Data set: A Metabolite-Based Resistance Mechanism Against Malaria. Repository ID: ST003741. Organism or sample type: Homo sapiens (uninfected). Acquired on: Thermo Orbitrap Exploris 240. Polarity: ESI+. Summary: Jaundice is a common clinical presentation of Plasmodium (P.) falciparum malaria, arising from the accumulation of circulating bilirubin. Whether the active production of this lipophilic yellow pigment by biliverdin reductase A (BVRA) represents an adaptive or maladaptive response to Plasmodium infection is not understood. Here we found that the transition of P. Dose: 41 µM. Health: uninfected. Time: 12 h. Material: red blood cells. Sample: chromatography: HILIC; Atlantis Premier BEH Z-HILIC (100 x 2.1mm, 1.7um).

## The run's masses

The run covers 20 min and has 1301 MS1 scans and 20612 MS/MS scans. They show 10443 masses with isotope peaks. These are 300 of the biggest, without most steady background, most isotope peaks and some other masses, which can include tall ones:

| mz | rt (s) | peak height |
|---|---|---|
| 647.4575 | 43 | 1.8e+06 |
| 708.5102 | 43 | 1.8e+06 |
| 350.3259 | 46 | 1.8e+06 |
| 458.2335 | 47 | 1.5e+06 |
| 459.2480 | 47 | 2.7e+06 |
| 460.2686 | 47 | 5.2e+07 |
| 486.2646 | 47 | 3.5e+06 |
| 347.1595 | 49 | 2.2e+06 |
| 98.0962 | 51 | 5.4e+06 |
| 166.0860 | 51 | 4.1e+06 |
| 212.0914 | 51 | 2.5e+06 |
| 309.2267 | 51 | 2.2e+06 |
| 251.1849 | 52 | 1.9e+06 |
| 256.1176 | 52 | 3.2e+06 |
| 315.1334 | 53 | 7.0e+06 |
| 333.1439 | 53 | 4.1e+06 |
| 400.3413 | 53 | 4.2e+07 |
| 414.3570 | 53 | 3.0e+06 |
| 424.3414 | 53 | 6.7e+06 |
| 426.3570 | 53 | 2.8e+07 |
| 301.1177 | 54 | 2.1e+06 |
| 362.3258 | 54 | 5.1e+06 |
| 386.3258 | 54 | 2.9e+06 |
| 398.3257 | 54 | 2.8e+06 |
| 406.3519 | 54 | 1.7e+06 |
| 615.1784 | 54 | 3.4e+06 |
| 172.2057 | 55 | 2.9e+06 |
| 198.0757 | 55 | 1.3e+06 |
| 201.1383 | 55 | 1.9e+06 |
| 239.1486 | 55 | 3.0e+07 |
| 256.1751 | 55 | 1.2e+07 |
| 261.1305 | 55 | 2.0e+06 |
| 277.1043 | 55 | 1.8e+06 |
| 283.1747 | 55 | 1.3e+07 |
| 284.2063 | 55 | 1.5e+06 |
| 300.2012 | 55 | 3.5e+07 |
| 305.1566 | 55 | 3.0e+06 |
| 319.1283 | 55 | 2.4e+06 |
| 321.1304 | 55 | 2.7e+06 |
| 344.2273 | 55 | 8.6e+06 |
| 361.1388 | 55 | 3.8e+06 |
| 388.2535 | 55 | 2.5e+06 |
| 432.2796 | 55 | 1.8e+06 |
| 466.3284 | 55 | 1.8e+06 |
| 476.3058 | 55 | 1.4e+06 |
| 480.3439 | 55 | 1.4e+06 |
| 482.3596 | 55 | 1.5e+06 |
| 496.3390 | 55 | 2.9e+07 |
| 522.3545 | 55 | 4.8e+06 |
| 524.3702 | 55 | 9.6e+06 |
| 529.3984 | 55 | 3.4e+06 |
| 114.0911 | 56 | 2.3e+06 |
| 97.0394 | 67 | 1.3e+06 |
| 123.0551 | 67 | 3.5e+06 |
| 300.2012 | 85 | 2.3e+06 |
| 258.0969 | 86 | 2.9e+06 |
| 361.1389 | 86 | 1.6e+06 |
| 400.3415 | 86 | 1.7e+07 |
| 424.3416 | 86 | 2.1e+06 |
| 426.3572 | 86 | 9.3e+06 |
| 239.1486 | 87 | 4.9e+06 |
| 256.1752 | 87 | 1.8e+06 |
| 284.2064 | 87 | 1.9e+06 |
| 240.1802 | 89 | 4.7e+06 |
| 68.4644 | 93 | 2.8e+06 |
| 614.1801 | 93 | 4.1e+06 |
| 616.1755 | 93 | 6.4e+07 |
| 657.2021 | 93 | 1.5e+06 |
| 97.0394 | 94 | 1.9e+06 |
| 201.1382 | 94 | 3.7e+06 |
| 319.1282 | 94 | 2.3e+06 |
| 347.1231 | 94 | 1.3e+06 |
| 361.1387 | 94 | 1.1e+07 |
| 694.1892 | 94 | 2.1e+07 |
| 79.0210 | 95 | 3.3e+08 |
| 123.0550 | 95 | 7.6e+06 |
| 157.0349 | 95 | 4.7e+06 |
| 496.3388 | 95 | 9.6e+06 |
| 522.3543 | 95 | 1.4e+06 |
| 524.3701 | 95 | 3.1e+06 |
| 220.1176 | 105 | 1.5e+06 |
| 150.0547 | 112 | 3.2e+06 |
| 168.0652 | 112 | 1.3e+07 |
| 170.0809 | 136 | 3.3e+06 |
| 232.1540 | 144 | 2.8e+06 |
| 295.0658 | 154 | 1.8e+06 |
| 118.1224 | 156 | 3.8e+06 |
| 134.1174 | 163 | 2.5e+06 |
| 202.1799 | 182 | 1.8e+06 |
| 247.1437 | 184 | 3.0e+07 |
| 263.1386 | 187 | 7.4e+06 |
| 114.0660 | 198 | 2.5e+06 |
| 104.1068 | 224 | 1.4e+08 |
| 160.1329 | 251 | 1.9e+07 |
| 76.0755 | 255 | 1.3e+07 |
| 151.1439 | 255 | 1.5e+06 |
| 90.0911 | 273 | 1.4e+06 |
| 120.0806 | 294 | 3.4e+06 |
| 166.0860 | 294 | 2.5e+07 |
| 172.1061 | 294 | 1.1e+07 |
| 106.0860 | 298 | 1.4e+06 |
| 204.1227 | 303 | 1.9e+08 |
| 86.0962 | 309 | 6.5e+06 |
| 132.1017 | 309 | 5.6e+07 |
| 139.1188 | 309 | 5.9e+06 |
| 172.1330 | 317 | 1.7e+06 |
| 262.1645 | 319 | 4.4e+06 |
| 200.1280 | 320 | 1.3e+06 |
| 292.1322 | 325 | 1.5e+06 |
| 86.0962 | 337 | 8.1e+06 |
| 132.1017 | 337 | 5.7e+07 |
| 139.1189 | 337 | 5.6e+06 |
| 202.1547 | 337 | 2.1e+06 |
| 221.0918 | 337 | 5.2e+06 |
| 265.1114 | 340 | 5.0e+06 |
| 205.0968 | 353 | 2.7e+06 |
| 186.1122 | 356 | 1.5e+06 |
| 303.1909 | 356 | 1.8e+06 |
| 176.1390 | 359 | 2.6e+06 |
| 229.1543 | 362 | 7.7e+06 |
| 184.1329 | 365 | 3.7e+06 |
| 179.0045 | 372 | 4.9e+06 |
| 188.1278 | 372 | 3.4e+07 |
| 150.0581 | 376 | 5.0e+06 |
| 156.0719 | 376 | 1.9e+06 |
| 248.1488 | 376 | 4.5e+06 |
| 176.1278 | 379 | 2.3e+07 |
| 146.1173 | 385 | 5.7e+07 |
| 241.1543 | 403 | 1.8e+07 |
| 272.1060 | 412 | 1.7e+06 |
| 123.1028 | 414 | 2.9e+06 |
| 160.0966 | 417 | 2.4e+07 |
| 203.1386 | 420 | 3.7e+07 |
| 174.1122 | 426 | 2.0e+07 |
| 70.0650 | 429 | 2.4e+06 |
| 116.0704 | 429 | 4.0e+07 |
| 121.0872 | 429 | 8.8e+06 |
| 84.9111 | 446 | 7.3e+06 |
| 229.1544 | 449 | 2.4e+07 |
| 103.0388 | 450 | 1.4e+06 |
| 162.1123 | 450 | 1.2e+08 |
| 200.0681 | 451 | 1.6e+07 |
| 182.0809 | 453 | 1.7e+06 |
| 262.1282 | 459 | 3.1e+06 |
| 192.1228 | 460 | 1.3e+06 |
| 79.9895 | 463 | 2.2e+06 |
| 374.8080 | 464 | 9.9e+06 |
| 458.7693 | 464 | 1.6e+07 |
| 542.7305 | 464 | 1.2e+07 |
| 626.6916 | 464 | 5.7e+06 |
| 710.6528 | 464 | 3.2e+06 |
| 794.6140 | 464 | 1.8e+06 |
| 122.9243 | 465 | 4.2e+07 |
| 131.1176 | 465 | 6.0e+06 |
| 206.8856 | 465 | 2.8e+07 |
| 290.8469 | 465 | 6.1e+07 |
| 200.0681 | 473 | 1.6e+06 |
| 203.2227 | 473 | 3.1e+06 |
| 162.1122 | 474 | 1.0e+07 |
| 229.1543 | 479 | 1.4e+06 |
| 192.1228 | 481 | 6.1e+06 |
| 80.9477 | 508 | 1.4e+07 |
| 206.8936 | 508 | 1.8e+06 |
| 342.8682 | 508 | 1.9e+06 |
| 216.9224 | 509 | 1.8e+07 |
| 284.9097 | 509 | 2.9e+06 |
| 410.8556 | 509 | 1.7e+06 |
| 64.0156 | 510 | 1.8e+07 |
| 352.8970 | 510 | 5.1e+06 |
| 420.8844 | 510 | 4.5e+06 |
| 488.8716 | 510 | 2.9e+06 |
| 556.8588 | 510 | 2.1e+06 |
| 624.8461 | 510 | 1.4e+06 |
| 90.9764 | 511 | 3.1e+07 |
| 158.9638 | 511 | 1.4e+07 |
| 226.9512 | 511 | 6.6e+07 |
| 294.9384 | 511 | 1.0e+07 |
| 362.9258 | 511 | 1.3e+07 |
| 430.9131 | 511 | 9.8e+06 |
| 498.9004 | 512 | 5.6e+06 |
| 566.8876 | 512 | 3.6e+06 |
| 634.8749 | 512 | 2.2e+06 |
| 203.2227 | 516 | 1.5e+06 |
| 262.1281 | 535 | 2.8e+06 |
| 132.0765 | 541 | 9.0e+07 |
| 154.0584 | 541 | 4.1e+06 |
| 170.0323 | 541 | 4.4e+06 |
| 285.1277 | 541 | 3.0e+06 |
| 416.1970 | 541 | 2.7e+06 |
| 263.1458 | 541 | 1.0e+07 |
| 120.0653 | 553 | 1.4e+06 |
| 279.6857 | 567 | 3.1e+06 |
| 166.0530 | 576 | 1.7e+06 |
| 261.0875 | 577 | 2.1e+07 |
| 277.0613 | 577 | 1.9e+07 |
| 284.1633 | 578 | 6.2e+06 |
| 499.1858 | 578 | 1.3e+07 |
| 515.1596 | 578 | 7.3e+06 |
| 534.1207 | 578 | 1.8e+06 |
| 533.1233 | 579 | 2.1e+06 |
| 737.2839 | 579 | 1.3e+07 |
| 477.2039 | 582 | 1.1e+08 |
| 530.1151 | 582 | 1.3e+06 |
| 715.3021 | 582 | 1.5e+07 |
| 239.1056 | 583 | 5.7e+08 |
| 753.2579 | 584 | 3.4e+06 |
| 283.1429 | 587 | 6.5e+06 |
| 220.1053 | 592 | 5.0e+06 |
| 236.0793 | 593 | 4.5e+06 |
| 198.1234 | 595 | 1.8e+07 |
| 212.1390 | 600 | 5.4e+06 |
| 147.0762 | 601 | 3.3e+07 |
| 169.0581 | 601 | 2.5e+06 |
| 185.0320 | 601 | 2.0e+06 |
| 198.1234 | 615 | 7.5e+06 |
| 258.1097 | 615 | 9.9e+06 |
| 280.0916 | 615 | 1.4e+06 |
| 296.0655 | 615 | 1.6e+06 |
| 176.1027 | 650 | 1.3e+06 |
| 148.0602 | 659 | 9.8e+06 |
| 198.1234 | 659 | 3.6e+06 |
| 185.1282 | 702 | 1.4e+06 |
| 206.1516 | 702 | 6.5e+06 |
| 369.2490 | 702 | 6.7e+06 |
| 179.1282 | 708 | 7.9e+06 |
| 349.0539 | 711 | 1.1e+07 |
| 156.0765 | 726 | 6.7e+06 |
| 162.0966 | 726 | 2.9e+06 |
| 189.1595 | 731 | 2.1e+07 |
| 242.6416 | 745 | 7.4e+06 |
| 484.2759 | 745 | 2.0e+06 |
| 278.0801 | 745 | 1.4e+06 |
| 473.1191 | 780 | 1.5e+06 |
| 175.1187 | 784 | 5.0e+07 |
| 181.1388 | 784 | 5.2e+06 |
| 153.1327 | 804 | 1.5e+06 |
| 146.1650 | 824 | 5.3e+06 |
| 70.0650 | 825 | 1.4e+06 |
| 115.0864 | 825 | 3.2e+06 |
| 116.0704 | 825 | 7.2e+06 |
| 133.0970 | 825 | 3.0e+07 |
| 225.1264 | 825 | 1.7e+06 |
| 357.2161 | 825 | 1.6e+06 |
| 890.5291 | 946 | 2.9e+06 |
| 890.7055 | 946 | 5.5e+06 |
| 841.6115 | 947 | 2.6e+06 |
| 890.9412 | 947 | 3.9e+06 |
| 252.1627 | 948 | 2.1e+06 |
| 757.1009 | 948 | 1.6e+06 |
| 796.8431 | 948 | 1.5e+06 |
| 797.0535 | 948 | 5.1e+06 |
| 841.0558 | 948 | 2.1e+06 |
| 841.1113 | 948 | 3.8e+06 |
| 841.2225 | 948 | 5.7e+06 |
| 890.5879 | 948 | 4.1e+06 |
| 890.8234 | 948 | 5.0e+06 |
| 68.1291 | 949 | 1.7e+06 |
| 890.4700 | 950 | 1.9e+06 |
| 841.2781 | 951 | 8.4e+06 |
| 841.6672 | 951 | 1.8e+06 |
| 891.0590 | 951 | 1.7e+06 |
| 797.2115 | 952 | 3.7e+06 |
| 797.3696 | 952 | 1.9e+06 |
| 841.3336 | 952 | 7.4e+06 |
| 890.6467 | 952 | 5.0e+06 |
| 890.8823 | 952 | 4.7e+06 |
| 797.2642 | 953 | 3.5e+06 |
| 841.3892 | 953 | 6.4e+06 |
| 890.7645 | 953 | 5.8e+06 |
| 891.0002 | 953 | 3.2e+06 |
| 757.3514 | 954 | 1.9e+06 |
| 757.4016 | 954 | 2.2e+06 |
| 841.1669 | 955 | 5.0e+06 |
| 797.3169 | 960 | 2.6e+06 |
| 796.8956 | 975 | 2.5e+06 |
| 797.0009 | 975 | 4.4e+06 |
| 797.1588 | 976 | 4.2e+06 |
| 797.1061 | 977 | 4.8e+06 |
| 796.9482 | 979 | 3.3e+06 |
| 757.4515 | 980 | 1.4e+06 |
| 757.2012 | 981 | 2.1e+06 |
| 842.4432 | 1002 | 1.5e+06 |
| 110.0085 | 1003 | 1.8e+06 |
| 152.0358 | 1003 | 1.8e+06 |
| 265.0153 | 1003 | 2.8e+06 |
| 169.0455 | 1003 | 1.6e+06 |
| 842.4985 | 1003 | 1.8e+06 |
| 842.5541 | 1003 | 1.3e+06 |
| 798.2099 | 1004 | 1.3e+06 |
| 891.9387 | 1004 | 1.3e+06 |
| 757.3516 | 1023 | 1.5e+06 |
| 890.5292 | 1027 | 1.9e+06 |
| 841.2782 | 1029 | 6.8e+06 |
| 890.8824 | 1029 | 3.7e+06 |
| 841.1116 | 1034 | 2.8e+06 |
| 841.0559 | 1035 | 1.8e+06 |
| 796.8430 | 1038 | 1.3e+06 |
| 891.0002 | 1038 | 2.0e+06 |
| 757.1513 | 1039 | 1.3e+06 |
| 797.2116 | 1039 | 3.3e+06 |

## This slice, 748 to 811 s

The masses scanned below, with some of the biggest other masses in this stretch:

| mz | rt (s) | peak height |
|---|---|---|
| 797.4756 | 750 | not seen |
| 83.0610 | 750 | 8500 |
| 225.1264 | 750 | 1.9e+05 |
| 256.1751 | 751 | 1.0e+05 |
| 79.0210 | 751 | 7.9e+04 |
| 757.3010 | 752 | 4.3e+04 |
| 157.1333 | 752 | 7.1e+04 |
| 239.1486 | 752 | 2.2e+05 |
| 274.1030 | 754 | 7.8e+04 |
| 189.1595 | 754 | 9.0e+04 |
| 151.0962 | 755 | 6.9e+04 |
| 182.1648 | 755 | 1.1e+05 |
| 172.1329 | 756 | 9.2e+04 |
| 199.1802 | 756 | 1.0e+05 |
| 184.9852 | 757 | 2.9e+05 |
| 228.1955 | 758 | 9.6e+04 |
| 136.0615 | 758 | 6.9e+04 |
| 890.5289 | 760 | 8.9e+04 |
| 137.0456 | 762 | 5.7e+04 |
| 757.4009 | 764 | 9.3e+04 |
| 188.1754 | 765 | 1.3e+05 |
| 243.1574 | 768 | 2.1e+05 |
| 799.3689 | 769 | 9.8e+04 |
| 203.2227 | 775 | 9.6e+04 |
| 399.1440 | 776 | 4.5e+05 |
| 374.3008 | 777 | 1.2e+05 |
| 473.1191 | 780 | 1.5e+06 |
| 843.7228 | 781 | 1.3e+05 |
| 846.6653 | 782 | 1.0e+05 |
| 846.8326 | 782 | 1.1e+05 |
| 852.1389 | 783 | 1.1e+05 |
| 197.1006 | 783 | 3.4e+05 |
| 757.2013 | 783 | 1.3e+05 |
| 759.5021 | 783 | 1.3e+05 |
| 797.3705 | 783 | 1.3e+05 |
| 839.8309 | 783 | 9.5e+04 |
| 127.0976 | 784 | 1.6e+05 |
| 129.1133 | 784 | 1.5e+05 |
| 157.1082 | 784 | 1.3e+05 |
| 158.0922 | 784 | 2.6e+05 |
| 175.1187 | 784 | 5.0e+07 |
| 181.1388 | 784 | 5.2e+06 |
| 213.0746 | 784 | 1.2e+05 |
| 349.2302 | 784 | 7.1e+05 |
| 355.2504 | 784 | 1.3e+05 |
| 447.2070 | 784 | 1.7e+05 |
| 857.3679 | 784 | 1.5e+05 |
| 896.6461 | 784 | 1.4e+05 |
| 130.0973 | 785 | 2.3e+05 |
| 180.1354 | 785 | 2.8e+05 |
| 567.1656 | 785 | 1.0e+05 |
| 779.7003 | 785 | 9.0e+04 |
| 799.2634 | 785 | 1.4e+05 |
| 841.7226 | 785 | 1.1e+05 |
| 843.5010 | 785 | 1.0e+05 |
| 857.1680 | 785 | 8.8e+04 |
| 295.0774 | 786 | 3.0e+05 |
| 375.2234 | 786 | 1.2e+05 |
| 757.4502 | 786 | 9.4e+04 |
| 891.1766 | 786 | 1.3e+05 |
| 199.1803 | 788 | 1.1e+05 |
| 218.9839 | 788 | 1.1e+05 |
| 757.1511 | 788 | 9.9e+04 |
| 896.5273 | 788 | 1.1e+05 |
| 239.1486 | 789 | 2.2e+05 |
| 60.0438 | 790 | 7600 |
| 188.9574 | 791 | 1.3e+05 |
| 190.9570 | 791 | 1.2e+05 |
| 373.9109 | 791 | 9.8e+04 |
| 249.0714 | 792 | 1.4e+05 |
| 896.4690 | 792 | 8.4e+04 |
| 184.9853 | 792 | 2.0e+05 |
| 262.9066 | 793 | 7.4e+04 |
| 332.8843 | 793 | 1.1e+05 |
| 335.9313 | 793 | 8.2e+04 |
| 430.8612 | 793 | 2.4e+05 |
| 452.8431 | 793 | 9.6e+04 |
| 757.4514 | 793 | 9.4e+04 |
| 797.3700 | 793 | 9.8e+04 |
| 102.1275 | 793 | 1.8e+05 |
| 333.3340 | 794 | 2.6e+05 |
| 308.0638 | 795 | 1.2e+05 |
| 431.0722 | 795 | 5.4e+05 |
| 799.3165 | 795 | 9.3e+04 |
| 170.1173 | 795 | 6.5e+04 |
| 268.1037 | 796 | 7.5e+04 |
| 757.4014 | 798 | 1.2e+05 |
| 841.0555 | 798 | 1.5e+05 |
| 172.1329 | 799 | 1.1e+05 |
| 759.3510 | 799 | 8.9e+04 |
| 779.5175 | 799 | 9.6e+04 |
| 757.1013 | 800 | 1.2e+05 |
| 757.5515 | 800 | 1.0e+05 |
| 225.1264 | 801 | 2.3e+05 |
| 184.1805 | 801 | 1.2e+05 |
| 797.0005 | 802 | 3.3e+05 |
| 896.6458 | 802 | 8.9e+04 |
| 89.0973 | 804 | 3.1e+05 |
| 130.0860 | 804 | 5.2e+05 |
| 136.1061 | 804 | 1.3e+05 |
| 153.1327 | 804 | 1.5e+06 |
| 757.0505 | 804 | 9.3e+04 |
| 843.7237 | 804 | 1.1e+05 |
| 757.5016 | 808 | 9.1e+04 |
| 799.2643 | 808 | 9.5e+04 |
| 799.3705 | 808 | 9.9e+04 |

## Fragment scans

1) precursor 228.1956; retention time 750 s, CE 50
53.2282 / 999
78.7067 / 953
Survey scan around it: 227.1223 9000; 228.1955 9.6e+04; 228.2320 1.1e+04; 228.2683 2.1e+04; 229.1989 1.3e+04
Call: The ion is C13H26NO2+. A better scan would help confirm this. Much of the strong signal is not assigned to this ion.

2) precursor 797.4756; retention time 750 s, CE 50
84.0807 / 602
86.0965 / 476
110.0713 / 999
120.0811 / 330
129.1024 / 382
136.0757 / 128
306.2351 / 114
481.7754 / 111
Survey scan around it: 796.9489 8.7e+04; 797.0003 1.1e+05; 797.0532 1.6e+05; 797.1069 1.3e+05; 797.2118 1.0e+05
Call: Fragments with one fitting formula: 136.0757 C8H10NO+, 129.1024 C6H13N2O+, 120.0811 C8H10N+, 110.0713 C5H8N3+, 86.0965 C5H12N+, 84.0807 C5H10N+.

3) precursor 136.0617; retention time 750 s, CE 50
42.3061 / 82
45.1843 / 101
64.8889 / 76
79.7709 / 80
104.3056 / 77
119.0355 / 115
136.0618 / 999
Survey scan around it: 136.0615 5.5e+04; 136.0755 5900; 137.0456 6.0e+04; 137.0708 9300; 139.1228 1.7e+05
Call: The ion is C5H6N5+. A better scan would help confirm this.

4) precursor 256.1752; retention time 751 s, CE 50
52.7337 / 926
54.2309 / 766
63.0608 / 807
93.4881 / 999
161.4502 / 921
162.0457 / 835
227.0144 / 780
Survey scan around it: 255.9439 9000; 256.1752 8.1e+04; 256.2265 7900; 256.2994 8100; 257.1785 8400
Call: The ion is C10H26NO6+. This ion alone may not settle the call. Much of the strong signal is not assigned to this ion.

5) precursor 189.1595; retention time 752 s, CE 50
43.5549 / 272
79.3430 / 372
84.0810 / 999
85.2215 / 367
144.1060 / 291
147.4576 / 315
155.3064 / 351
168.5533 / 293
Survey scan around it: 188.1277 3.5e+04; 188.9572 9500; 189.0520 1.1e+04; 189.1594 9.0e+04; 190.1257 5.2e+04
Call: The ion is C9H21N2O2+. Much of the strong signal is not assigned to this ion.

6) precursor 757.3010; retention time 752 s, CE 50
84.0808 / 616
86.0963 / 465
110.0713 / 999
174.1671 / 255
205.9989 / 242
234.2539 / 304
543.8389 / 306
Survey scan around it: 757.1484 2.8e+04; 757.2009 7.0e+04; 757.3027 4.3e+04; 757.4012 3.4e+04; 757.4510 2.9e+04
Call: Ranked ion formulas (unconfirmed): C23H51F2N4O21+, score 0.99. If C23H51F2N4O21+: assigned ions: 110.0713 C5H8N3+, 86.0963 C5H12N+, 84.0808 C5H10N+. The spectrum may be mixed.

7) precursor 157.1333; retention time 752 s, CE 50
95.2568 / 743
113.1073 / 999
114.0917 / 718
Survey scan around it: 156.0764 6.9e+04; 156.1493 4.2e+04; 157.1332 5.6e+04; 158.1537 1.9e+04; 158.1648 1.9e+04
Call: Ion C8H17N2O+, likely [M+H]+ of C8H16N2O; structure open. Confidence 0.72.
Peaks:
114.0917 C6H12NO+
113.1073 C6H13N2+

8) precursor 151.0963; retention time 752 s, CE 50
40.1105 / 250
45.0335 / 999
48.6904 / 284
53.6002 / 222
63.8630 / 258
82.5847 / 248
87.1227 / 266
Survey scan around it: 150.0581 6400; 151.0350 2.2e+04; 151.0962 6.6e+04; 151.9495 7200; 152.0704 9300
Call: The ion is C6H15O4+. A better scan would help confirm this. Much of the strong signal is not assigned to this ion.

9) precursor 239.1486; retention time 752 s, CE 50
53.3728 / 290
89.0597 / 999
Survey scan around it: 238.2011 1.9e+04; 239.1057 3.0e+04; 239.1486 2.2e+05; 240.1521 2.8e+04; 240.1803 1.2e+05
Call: [M+H]+ of C10H22O6; best candidate, uncertain: pentaethylene glycol, OCCOCCOCCOCCOCCO. A better scan would help confirm this. Confidence 0.55.
Possible structures for C10H22O6 [M+H]+ (probability):
pentaethylene glycol, OCCOCCOCCOCCOCCO (55%)
other (45%)
Peaks:
89.0597 C4H9O2+

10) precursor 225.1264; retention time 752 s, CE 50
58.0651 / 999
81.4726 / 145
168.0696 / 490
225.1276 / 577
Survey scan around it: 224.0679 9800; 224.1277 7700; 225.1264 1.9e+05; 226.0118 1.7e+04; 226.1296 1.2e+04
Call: The ion is C8H21N2O3S+. Confidence 0.99.
Peaks:
225.1276 C8H21N2O3S+ precursor
168.0696 C5H14NO3S+
58.0651 C3H8N+

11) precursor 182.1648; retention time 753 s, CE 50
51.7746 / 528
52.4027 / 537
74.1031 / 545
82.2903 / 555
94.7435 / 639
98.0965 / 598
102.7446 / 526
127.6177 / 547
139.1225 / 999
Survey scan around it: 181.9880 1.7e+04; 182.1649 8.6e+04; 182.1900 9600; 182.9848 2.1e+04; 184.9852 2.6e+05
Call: Ion C10H20N3+, likely [M+H]+ of C10H19N3; structure open. Much of the strong signal is not assigned to this ion.

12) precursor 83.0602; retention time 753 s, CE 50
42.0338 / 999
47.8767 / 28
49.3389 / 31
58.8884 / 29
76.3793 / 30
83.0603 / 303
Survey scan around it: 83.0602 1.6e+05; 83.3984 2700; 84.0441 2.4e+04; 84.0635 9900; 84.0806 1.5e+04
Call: The ion is C4H7N2+. A better scan would help confirm this. Confidence 0.98.
Peaks:
83.0603 C4H7N2+ precursor
42.0338 C2H4N+

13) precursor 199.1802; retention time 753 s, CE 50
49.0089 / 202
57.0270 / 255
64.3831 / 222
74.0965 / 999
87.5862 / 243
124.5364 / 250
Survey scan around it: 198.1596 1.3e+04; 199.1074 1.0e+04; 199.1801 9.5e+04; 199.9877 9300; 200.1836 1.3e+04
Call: Ion C11H23N2O+, likely [M+H]+ of C11H22N2O; structure open. Much of the strong signal is not assigned to this ion.

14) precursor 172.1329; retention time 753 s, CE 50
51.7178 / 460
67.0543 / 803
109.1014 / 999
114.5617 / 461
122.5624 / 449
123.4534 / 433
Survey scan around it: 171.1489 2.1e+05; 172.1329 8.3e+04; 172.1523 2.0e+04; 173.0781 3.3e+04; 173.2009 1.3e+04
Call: The ion is C9H18NO2+. Confidence 1.00.
Peaks:
109.1014 C8H13+
67.0543 C5H7+

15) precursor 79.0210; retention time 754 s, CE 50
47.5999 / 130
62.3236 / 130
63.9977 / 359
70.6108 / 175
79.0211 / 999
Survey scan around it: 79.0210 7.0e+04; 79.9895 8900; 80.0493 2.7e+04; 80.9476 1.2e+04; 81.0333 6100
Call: The ion is C2H7OS+. A better scan would help confirm this.

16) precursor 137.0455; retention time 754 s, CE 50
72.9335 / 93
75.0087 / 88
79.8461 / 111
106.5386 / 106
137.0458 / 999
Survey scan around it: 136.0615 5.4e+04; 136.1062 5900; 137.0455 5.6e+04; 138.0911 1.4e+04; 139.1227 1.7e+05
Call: The ion is C5H5N4O+. A better scan would help confirm this.

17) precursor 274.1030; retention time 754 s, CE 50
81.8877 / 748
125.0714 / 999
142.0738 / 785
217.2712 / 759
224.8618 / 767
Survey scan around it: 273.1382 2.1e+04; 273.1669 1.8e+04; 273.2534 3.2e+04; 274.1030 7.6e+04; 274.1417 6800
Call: Best ion formula, uncertain: C10H16N3O6+. A better scan would help confirm this. Much of the strong signal is not assigned to this ion.

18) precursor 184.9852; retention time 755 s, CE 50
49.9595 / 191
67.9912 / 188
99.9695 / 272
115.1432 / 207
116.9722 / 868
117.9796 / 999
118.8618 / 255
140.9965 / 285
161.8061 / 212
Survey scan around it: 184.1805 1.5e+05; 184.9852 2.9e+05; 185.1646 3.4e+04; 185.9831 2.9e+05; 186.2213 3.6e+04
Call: Reads as inorganic or metal-containing ion. Confidence 0.65.

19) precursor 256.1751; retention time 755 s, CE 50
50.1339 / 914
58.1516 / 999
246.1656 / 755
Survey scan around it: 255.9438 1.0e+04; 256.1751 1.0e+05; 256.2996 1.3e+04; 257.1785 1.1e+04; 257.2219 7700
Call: The ion is C10H26NO6+. This ion alone may not settle the call. Much of the strong signal is not assigned to this ion.

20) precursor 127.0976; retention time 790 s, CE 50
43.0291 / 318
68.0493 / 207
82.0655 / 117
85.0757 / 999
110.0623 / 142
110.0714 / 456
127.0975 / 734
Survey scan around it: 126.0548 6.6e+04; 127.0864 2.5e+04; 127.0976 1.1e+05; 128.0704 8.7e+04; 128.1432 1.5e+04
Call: Ion C5H11N4+, likely [M+H]+ of C5H10N4; structure open. Confidence 0.96. Likely class: Organonitrogen compounds.
Possible structures for C5H10N4 [M+H]+ (probability):
2-(3-cyanopropyl)guanidine, N#CCCCN=C(N)N (50%)
CC1CC=NN1C(=N)N (in silico) (3%)
other (47%)
Peaks:
127.0975 C5H11N4+ precursor
110.0714 C5H8N3+
85.0757 C4H9N2+
68.0493 C4H6N+

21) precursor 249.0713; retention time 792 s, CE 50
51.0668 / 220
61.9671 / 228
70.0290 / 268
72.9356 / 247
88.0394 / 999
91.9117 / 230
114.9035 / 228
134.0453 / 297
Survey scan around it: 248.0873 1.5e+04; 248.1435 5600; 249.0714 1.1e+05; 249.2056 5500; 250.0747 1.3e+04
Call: The ion is C8H13N2O7+. A better scan would help confirm this. Confidence 0.96.
Peaks:
134.0453 C4H8NO4+
88.0394 C3H6NO2+
70.0290 C3H4NO+

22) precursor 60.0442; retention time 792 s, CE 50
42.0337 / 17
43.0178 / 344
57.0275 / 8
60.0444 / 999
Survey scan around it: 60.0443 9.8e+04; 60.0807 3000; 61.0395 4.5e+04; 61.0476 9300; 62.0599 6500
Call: The ion is C2H6NO+. Confidence 1.00.
Peaks:
60.0444 C2H6NO+ precursor
43.0178 C2H3O+
42.0337 C2H4N+

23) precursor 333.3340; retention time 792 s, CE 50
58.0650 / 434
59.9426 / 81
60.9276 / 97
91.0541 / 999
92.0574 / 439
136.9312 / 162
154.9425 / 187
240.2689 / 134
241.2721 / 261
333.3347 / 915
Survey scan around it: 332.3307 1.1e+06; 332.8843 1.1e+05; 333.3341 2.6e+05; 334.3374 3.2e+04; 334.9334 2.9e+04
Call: [M]+ of C23H42N; probably Benzyl-dimethyl-tetradecylammonium, CCCCCCCCCCCCCC[N+](C)(C)Cc1ccccc1 or a near isomer. Confidence 0.90. Likely class: Benzene and substituted derivatives. The selected precursor is its M+1 isotope peak.

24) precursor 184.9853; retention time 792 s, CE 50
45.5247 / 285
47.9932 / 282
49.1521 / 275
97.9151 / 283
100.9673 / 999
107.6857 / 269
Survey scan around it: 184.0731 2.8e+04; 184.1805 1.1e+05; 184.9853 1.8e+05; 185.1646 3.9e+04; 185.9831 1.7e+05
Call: Reads as inorganic or metal-containing ion. A better scan would help confirm this. Confidence 0.78.

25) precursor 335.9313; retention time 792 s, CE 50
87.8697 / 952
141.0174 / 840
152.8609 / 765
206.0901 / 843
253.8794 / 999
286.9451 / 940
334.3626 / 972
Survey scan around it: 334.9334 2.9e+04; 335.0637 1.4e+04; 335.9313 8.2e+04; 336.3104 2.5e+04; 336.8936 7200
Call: Reads as inorganic or metal-containing ion. A better scan would help confirm this. Confidence 0.78.

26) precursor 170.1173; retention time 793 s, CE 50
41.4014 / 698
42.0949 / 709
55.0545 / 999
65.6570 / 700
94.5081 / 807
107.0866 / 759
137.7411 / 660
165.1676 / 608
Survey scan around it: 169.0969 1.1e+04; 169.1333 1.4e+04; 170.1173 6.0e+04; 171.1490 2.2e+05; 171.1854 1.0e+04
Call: The ion is C9H16NO2+. Much of the strong signal is not assigned to this ion.

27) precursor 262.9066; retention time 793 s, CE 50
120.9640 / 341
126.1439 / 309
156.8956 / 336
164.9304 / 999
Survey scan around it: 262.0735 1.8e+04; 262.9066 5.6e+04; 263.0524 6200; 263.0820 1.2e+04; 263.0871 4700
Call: Reads as inorganic or metal-containing ion. Confidence 0.65.

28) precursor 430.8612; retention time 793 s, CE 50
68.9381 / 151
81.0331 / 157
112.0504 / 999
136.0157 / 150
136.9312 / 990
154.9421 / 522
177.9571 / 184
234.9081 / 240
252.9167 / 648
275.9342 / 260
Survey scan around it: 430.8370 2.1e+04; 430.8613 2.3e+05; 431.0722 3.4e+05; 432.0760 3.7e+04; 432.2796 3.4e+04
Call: Reads as inorganic or metal-containing ion. Confidence 0.80. The spectrum may be mixed.

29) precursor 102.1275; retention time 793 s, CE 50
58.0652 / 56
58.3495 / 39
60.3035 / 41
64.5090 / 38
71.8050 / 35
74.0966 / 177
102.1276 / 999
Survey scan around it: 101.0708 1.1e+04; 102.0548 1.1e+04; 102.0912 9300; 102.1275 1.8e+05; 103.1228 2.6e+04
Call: Ion C6H16N+, likely [M+H]+ of C6H15N; structure open. Confidence 0.91. Likely class: Organonitrogen compounds.
Possible structures for C6H15N [M+H]+ (probability):
Triethylamine, CCN(CC)CC (50%)
other (50%)
Peaks:
102.1276 C6H16N+ precursor
74.0966 C4H12N+
58.0652 C3H8N+

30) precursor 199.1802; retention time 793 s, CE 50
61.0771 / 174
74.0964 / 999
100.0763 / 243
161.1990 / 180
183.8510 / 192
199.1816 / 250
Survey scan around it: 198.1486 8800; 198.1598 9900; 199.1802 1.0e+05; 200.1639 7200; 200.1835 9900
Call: Ion C11H23N2O+, likely [M+H]+ of C11H22N2O; structure open. Confidence 0.87. Likely class: Organic carbonic acids and derivatives.
Possible structures for C11H22N2O [M+H]+ (probability):
3-cyclohexyl-1,1-diethylurea, CCN(CC)C(=O)NC1CCCCC1 (37%)
other (63%)
Peaks:
199.1816 C11H23N2O+ precursor
100.0763 C5H10NO+
74.0964 C4H12N+

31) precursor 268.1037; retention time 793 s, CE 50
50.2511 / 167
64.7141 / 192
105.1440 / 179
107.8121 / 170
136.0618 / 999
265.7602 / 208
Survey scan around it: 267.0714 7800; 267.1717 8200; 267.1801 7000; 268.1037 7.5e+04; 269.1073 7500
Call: The ion is C10H14N5O4+. Confidence 0.94.
Possible structures for C10H13N5O4 [M+H]+ (probability):
2-(hydroxymethyl)-5-(2-imino-1H-purin-9-yl)oxolane-3,4-diol, N=c1nc2c(c[nH]1)ncn2C1OC(CO)C(O)C1O (16%)
Adenosine, Nc1ncnc2c1ncn2C1OC(CO)C(O)C1O (6%)
2-(6-aminopurin-9-yl)oxane-3,4,5-triol, Nc1ncnc2c1ncn2C1OCC(O)C(O)C1O (4%)
other (74%)
Peaks:
136.0618 C5H6N5+

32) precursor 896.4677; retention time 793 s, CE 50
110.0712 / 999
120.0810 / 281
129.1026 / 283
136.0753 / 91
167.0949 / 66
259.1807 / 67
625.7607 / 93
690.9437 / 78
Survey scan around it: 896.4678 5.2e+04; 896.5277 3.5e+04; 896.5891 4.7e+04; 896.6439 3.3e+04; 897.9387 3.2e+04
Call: Fragments with one fitting formula: 136.0753 C8H10NO+, 129.1026 C6H13N2O+, 120.0810 C8H10N+, 110.0712 C5H8N3+. The spectrum may be mixed.

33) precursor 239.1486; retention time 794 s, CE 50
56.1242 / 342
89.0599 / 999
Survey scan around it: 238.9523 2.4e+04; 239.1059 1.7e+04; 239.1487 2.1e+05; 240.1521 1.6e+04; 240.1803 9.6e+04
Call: The ion is C10H23O6+. A better scan would help confirm this. Confidence 0.94.
Possible structures for C10H22O6 [M+H]+ (probability):
pentaethylene glycol, OCCOCCOCCOCCOCCO (42%)
other (58%)
Peaks:
89.0599 C4H9O2+

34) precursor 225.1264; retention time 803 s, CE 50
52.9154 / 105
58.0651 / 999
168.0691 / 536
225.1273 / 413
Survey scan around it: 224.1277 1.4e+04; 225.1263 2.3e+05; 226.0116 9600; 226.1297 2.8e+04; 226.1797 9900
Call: The ion is C8H21N2O3S+. Confidence 0.98.
Peaks:
225.1273 C8H21N2O3S+ precursor
168.0691 C5H14NO3S+
58.0651 C3H8N+

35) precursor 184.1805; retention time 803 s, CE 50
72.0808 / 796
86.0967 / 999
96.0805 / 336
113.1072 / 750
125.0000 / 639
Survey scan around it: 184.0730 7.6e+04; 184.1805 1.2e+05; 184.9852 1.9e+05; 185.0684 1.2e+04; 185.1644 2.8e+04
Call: The ion is C10H22N3+. Confidence 0.99.
Peaks:
113.1072 C6H13N2+
96.0805 C6H10N+
86.0967 C5H12N+
72.0808 C4H10N+

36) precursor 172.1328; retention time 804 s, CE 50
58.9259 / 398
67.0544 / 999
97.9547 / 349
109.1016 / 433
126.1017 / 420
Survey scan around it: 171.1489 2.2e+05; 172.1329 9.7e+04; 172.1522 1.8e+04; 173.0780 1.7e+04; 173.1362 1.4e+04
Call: The ion is C9H18NO2+. Confidence 0.98.
Peaks:
109.1016 C8H13+
67.0544 C5H7+

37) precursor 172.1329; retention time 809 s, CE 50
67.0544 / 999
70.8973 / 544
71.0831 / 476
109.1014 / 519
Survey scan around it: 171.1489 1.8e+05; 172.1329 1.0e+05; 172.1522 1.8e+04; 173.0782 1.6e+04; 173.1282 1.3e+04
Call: The ion is C9H18NO2+. Confidence 0.99.
Peaks:
109.1014 C8H13+
67.0544 C5H7+

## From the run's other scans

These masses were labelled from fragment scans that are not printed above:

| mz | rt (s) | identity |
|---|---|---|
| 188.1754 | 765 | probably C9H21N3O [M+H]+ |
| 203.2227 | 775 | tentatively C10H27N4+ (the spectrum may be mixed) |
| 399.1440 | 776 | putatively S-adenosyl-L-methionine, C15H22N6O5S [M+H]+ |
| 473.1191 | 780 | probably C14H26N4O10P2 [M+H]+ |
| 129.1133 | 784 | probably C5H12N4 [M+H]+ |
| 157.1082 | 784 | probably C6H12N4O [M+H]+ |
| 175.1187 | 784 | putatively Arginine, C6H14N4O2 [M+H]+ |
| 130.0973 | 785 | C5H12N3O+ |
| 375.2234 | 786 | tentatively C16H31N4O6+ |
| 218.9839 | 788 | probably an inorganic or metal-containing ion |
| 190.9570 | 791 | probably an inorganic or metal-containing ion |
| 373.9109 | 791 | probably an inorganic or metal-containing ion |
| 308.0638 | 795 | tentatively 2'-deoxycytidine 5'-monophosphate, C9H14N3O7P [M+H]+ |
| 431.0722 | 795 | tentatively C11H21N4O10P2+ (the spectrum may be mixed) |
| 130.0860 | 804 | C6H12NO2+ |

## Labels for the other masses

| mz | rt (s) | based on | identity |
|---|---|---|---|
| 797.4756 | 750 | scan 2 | unassigned |
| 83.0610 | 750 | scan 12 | probably C4H7N2+ |
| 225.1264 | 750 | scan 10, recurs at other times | C8H21N2O3S+ (perhaps background, or a peak's tail) |
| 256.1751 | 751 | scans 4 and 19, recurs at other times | probably C10H26NO6+ (the spectrum may be mixed) (perhaps background, or a peak's tail) |
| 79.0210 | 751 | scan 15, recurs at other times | probably C2H7OS+ (perhaps background, or a peak's tail) |
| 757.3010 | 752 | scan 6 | unassigned |
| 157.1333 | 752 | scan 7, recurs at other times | probably C8H16N2O [M+H]+ (perhaps background, or a peak's tail) |
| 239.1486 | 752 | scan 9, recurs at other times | tentatively pentaethylene glycol, C10H22O6 [M+H]+, usually a lab contaminant (perhaps background, or a peak's tail) |
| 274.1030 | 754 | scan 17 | tentatively C10H16N3O6+ (the spectrum may be mixed) |
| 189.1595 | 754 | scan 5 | probably C9H21N2O2+ (the spectrum may be mixed) |
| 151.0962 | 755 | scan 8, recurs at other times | probably C6H15O4+ (the spectrum may be mixed) (perhaps background, or a peak's tail) |
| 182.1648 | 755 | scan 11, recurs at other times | probably C10H19N3 [M+H]+ (the spectrum may be mixed) (perhaps background, or a peak's tail) |
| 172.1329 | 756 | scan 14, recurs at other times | C9H18NO2+ (perhaps background, or a peak's tail) |
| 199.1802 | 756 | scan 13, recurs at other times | probably C11H22N2O [M+H]+ (the spectrum may be mixed) (perhaps background, or a peak's tail) |
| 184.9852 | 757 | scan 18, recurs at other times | probably an inorganic or metal-containing ion (perhaps background, or a peak's tail) |
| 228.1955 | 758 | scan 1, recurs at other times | probably C13H26NO2+ (the spectrum may be mixed) (perhaps background, or a peak's tail) |
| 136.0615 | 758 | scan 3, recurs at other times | probably C5H6N5+ (perhaps background, or a peak's tail) |
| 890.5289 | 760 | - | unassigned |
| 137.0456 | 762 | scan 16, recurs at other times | probably C5H5N4O+ (perhaps background, or a peak's tail) |
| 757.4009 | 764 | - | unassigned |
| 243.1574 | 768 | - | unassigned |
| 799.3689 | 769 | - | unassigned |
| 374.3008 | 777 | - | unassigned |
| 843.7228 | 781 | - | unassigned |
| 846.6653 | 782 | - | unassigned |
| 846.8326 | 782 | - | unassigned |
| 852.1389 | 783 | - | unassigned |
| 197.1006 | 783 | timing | probably [M+Na]+ of the molecule that gives 175.1187 (putatively Arginine) |
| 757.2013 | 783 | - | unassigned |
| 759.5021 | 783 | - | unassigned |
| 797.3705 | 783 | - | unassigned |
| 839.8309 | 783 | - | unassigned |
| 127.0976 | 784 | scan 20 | probably C5H10N4 [M+H]+ |
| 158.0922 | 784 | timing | probably [M+H-NH3]+ of the molecule that gives 175.1187 (putatively Arginine) |
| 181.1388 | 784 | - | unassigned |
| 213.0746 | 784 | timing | probably [M+K]+ of the molecule that gives 175.1187 (putatively Arginine) |
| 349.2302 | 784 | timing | probably [2M+H]+ of the molecule that gives 175.1187 (putatively Arginine) |
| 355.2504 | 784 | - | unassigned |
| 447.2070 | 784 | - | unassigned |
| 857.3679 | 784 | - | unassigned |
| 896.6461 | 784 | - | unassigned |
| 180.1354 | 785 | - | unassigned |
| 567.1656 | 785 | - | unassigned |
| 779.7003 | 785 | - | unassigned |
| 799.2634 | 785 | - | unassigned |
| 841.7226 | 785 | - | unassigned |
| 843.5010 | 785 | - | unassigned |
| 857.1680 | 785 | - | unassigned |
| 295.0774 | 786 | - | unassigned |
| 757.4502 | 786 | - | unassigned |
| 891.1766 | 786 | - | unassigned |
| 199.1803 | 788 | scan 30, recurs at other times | probably C11H22N2O [M+H]+ (perhaps background, or a peak's tail) |
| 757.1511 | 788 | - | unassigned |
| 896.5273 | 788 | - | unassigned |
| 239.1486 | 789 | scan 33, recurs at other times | probably C10H23O6+ (perhaps background, or a peak's tail) |
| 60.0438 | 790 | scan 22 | C2H6NO+ |
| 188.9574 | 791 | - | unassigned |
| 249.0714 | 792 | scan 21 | probably C8H13N2O7+ |
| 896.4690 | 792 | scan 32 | unassigned |
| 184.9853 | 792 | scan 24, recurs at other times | probably an inorganic or metal-containing ion (perhaps background, or a peak's tail) |
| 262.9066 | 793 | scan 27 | probably an inorganic or metal-containing ion |
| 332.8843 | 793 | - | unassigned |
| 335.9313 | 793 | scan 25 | probably an inorganic or metal-containing ion |
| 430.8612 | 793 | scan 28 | probably an inorganic or metal-containing ion |
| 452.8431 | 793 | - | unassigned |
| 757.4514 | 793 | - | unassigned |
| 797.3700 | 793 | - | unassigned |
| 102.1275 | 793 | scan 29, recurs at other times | probably C6H15N [M+H]+ (perhaps background, or a peak's tail) |
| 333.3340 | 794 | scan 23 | perhaps an isotope peak of C23H42N+ |
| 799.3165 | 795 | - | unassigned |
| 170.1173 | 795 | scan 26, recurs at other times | probably C9H16NO2+ (the spectrum may be mixed) (perhaps background, or a peak's tail) |
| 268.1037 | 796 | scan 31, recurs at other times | C10H14N5O4+ (perhaps background, or a peak's tail) |
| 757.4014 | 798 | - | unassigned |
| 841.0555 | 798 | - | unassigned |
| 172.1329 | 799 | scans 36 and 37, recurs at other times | C9H18NO2+ (perhaps background, or a peak's tail) |
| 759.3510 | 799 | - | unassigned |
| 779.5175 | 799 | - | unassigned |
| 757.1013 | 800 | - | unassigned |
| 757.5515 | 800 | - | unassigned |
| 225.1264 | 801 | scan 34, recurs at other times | C8H21N2O3S+ (perhaps background, or a peak's tail) |
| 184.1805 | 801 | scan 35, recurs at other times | C10H22N3+ (perhaps background, or a peak's tail) |
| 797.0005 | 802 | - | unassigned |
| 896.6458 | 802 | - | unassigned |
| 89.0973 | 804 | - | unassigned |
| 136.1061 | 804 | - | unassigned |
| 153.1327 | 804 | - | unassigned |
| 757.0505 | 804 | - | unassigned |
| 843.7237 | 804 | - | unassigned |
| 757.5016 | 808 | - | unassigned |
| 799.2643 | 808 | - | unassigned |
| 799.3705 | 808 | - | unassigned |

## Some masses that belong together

- At 784 s, 5 masses probably come from one molecule, putatively Arginine (C6H14N4O2): 175.1187 [M+H]+, 197.1006 [M+Na]+, 213.0746 [M+K]+, 349.2302 [2M+H]+ and 158.0922 [M+H-NH3]+.